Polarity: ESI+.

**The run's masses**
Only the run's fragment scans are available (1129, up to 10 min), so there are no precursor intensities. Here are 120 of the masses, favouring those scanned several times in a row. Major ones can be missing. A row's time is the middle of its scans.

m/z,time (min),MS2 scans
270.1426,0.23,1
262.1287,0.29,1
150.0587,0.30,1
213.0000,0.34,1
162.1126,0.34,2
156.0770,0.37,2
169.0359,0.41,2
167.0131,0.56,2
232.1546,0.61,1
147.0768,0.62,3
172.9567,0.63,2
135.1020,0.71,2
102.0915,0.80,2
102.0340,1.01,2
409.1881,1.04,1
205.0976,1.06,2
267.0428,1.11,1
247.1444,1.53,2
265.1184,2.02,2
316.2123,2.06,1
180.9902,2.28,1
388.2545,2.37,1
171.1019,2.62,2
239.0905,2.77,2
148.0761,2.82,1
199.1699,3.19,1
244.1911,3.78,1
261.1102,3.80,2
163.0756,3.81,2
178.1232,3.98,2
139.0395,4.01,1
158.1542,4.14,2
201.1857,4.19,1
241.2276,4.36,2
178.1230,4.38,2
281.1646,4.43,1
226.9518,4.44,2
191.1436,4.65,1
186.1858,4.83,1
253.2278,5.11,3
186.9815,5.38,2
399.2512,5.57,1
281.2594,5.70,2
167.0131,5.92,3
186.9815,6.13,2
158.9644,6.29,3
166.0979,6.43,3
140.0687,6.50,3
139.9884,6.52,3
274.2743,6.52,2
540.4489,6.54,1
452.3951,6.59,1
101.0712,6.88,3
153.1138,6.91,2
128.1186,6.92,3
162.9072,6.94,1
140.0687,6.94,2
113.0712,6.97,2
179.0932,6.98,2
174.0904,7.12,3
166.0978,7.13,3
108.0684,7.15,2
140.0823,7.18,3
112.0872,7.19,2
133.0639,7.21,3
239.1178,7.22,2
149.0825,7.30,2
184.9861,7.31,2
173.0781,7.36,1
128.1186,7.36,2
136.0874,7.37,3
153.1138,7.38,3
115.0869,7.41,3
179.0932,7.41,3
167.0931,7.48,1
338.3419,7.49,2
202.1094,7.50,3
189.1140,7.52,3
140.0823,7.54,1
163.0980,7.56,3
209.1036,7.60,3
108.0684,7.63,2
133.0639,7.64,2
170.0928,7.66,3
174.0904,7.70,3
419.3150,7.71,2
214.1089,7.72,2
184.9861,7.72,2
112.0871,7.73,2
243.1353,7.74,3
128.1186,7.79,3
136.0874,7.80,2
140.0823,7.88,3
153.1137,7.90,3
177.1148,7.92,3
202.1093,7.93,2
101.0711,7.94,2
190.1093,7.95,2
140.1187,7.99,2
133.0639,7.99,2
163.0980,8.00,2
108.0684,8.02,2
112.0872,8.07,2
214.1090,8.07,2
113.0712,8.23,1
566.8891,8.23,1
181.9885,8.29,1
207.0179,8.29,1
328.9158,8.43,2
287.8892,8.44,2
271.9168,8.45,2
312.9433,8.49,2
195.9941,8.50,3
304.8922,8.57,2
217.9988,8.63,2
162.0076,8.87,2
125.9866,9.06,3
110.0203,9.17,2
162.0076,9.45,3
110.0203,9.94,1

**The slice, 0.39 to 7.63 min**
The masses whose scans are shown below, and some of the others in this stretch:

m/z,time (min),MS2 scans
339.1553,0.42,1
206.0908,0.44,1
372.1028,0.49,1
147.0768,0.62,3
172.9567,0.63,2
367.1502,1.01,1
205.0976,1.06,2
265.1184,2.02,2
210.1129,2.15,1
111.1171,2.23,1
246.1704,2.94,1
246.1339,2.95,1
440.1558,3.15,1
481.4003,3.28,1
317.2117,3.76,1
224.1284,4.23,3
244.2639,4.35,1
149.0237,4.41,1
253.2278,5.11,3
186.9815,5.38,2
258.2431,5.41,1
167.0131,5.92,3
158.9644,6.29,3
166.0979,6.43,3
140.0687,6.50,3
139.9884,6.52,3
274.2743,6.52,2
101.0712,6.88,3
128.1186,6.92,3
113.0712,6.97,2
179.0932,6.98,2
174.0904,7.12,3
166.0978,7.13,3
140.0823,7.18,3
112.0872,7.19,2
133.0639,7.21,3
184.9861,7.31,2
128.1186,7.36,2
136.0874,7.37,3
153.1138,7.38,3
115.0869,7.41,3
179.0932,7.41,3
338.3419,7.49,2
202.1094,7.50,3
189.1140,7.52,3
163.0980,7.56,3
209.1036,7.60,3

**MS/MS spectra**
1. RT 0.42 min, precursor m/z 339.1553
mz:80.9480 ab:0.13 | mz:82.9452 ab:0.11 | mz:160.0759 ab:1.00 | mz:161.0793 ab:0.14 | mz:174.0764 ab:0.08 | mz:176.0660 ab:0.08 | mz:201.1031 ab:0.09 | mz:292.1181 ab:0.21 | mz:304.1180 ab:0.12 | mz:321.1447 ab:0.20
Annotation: C16H23N2O6+; most likely C16H22N2O6 as [M+H]+. No structure assigned. Confidence 0.96.
Possible structures for C16H22N2O6 [M+H]+ (probability): 0.06 OCC1OC(NCCc2c[nH]c3ccc(O)cc23)C(O)C(O)C1O (in silico) | 0.05 Oc1ccc2[nH]cc(CCNCC3(O)OCC(O)C(O)C3O)c2c1 | 0.04 O=CC(NCCc1c[nH]c2ccc(O)cc12)C(O)C(O)C(O)CO (in silico) | 0.03 Desoxyfructo-serotonin, O=C(CNCCc1c[nH]c2ccc(O)cc12)C(O)C(O)C(O)CO | 0.03 OCC1OC(O)C(NCCc2c[nH]c3ccc(O)cc23)C(O)C1O (in silico) | 0.79 something else
Peak assignments: 160.0759 C10H10NO+ | 174.0764 C7H12NO4+ | 201.1031 C12H13N2O+ | 292.1181 C15H18NO5+ | 304.1180 C16H18NO5+ | 321.1447 C16H21N2O5+

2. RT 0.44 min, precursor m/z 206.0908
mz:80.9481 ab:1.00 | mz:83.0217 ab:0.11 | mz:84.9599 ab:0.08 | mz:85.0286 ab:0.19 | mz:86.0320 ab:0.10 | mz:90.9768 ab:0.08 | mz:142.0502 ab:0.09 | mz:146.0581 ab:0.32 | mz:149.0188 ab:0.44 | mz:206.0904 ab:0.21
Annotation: By mass alone: 85.0286 C4H5O2+.

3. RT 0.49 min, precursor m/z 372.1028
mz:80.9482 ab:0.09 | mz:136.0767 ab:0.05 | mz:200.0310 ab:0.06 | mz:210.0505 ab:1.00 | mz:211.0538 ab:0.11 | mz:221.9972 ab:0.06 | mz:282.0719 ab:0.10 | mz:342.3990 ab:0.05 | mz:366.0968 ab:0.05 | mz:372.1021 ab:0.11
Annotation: Neutral losses: C6H10O5 to 210.0505. Formula candidates: C18H18N3O4S+ 0.09.

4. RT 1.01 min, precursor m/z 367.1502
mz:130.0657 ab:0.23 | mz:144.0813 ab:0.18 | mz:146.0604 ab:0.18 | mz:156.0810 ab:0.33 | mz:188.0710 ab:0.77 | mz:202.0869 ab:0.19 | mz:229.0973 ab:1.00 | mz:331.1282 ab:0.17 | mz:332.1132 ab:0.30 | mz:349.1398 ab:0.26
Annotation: Likely 1-beta-D-Glucopyranosyl-L-tryptophan, NC(Cc1cn(C2OC(CO)C(O)C(O)C2O)c2ccccc12)C(=O)O or a close isomer (C17H22N2O7, [M+H]+). Confidence 0.84.
Peak assignments: 130.0657 C9H8N+ | 144.0813 C10H10N+ | 146.0604 C9H8NO+ | 156.0810 C11H10N+ | 188.0710 C11H10NO2+ | 202.0869 C12H12NO2+ | 229.0973 C13H13N2O2+ | 332.1132 C17H18NO6+ | 349.1398 C17H21N2O6+

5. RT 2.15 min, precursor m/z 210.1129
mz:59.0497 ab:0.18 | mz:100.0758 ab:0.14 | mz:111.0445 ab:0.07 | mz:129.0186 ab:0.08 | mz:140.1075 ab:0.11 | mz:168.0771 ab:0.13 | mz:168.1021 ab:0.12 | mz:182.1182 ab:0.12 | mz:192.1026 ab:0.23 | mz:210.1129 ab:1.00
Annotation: Ion formula C11H16NO3+; adduct and structure open. Confidence 0.99.
Peak assignments: 59.0497 C3H7O+ | 100.0758 C5H10NO+ | 111.0445 C6H7O2+ | 140.1075 C8H14NO+ | 168.1021 C9H14NO2+ | 182.1182 C10H16NO2+ | 192.1026 C11H14NO2+ | 210.1129 C11H16NO3+ (precursor)

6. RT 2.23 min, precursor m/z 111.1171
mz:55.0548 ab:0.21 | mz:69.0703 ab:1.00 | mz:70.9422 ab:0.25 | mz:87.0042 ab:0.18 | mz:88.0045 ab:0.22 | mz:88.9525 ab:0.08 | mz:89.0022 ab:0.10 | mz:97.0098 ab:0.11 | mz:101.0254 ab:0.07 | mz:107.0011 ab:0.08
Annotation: Ion formula C8H15+; adduct and structure open. Confidence 0.99.
Peak assignments: 55.0548 C4H7+ | 69.0703 C5H9+

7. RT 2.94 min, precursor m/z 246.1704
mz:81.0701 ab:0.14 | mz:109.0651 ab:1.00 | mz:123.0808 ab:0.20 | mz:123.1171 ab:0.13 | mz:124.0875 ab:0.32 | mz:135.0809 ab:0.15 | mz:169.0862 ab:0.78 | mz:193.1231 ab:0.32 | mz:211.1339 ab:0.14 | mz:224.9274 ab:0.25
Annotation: C12H24NO4+; most likely C12H20O4 as [M+NH4]+. No structure assigned. Confidence 0.94.
Peak assignments: 81.0701 C6H9+ | 109.0651 C7H9O+ | 123.0808 C8H11O+ | 123.1171 C9H15+ | 135.0809 C9H11O+ | 169.0862 C9H13O3+ | 193.1231 C12H17O2+ | 211.1339 C12H19O3+

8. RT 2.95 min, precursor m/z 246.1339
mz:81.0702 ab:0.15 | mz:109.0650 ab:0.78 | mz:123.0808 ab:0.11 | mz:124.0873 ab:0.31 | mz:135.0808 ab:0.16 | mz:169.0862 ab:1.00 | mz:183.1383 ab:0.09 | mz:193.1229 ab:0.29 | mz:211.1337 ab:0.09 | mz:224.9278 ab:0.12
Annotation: C11H20NO5+; most likely C11H16O5 as [M+NH4]+. No structure assigned. Confidence 0.96.
Peak assignments: 81.0702 C6H9+ | 109.0650 C7H9O+ | 123.0808 C8H11O+ | 135.0808 C9H11O+ | 169.0862 C9H13O3+

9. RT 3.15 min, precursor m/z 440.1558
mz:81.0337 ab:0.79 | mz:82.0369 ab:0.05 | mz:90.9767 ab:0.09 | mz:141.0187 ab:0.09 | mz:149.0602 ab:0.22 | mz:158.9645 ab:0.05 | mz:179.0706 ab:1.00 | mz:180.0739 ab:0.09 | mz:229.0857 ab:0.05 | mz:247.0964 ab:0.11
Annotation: C20H26NO10+; most likely C20H22O10 as [M+NH4]+. No structure assigned. Confidence 0.96. Class: Organooxygen compounds.
Peak assignments: 81.0337 C5H5O+ | 141.0187 C6H5O4+ | 149.0602 C9H9O2+ | 179.0706 C10H11O3+ | 229.0857 C14H13O3+ | 247.0964 C14H15O4+

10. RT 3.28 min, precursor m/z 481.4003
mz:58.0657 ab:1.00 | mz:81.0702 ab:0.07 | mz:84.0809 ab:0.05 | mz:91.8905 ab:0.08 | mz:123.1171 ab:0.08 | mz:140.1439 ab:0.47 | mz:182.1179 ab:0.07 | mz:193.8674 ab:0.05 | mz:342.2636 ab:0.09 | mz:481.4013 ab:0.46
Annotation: Putatively Bis(2,2,6,6-tetramethyl-4-piperidyl)sebacate (C28H52N2O4, [M+H]+): CC1(C)CC(OC(=O)CCCCCCCCC(=O)OC2CC(C)(C)NC(C)(C)C2)CC(C)(C)N1.
Peak assignments: 58.0657 C3H8N+ | 81.0702 C6H9+ | 84.0809 C5H10N+ tetrahydropyridinium (piperidine type) | 123.1171 C9H15+ | 140.1439 C9H18N+ from *C1CC(C)(C)NC(C)(C)C1 | 342.2636 C19H36NO4+ from *OC(=O)CCCCCCCCC(=O)OC1CC(C)(C)NC(C)(C)C1 | 481.4013 C28H53N2O4+ (precursor)

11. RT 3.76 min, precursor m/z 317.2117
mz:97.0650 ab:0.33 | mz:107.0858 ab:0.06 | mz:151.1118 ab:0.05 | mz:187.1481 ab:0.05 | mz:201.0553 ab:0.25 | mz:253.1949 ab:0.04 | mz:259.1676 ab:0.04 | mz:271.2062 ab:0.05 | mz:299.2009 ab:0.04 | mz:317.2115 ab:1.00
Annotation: Ion formula C20H29O3+; adduct and structure open. Confidence 0.98.
Possible structures for C20H28O3 [M+H]+ (probability): 0.20 CC12CCC(=O)C=C1CCC1C2CCC2(C)C(C(=O)O)CCC12 | 0.06 COC1CC2C3CCC(=O)C3(C)CCC2C2(C)CCC(=O)C=C12 | 0.05 CC1OC(=O)CC2C3CCC4=CC(=O)CCC4(C)C3CCC12C | 0.05 Testosterone formate, CC12CCC(=O)C=C1CCC1C2CCC2(C)C(OC=O)CCC12 | 0.64 something else
Peak assignments: 97.0650 C6H9O+ | 107.0858 C8H11+ | 151.1118 C10H15O+ | 187.1481 C14H19+ | 253.1949 C19H25+ | 271.2062 C19H27O+ | 299.2009 C20H27O2+ | 317.2115 C20H29O3+ (precursor)

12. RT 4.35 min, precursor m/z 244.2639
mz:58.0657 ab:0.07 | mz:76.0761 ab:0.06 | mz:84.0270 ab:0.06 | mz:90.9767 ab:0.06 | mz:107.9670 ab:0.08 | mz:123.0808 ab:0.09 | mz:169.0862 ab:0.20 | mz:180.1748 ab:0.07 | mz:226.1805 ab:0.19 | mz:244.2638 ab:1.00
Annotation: Ion formula C15H34NO+; adduct and structure open. This scan alone may not settle the call.

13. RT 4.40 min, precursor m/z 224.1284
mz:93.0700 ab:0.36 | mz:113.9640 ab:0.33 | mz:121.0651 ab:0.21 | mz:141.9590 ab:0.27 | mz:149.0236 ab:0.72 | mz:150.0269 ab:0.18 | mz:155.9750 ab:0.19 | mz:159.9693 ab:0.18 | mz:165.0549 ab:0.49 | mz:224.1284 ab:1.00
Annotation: Ion formula C12H18NO3+; adduct and structure open.

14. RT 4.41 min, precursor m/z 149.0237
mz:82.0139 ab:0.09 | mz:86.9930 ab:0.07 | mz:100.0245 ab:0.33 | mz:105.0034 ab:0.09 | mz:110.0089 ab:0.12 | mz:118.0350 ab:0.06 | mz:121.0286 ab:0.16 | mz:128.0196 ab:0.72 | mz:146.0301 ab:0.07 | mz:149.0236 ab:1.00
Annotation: Ion formula C8H5O3+; adduct and structure open. This scan alone may not settle the call.

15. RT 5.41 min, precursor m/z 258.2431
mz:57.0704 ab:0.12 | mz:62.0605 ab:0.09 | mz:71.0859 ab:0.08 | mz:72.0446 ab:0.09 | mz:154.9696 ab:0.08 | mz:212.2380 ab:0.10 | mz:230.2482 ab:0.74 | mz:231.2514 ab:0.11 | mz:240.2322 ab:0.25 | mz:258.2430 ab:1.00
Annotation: C15H32NO2+; most likely C15H31NO2 as [M+H]+. No structure assigned. This scan alone may not settle the call. Confidence 0.88.
Peak assignments: 57.0704 C4H9+ | 62.0605 C2H8NO+ | 71.0859 C5H11+ | 72.0446 C3H6NO+ | 212.2380 C14H30N+ | 230.2482 C14H32NO+ | 240.2322 C15H30NO+ | 258.2430 C15H32NO2+ (precursor)

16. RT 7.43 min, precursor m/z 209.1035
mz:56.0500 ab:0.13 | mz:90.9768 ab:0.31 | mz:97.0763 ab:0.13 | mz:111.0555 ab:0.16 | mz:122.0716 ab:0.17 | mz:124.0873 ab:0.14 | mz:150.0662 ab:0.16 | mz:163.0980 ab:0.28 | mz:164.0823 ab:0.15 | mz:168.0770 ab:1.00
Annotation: Ion formula C9H13N4O2+; adduct and structure open. Confidence 0.94.
Peak assignments: 56.0500 C3H6N+ | 97.0763 C5H9N2+ | 111.0555 C5H7N2O+ | 122.0716 C6H8N3+ | 124.0873 C6H10N3+ | 150.0662 C7H8N3O+ | 163.0980 C8H11N4+ | 164.0823 C8H10N3O+ | 168.0770 C7H10N3O2+

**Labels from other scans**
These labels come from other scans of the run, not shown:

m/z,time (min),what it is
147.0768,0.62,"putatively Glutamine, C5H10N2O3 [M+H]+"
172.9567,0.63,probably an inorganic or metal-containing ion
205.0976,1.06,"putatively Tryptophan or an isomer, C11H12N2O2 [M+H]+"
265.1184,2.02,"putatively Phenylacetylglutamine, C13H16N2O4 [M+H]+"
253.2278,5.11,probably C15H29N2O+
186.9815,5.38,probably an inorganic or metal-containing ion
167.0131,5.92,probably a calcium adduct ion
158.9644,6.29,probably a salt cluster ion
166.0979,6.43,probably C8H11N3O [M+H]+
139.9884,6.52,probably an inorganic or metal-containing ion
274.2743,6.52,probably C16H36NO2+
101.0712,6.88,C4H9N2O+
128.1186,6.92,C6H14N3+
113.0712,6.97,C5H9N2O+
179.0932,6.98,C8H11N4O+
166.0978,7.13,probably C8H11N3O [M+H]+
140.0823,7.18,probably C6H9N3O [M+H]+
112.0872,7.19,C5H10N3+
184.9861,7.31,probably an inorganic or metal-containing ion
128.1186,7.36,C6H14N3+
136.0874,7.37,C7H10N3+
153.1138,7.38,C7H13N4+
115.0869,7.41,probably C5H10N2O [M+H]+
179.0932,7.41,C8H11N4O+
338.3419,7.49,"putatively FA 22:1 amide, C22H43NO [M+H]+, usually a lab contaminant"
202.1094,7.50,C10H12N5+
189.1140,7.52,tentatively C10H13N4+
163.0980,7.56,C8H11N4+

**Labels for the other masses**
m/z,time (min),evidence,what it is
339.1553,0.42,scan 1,probably C16H22N2O6 [M+H]+
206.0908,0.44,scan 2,unknown
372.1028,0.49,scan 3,unknown
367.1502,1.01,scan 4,"likely 1-beta-D-Glucopyranosyl-L-tryptophan or an isomer, C17H22N2O7 [M+H]+"
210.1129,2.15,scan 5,C11H16NO3+
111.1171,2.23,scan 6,C8H15+
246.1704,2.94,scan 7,probably C12H20O4 [M+NH4]+
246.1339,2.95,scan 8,probably C11H16O5 [M+NH4]+
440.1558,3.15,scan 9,probably C20H22O10 [M+NH4]+
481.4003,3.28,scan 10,"putatively Bis(2,2,6,6-tetramethyl-4-piperidyl)sebacate, C28H52N2O4 [M+H]+, usually a lab contaminant"
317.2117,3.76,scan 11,C20H29O3+
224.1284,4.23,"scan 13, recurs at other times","probably C12H18NO3+ (perhaps background, or a peak's tail)"
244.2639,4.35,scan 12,probably C15H34NO+
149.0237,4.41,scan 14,probably C8H5O3+
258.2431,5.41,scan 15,probably C15H31NO2 [M+H]+
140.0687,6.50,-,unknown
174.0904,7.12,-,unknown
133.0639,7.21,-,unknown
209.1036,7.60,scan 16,C9H13N4O2+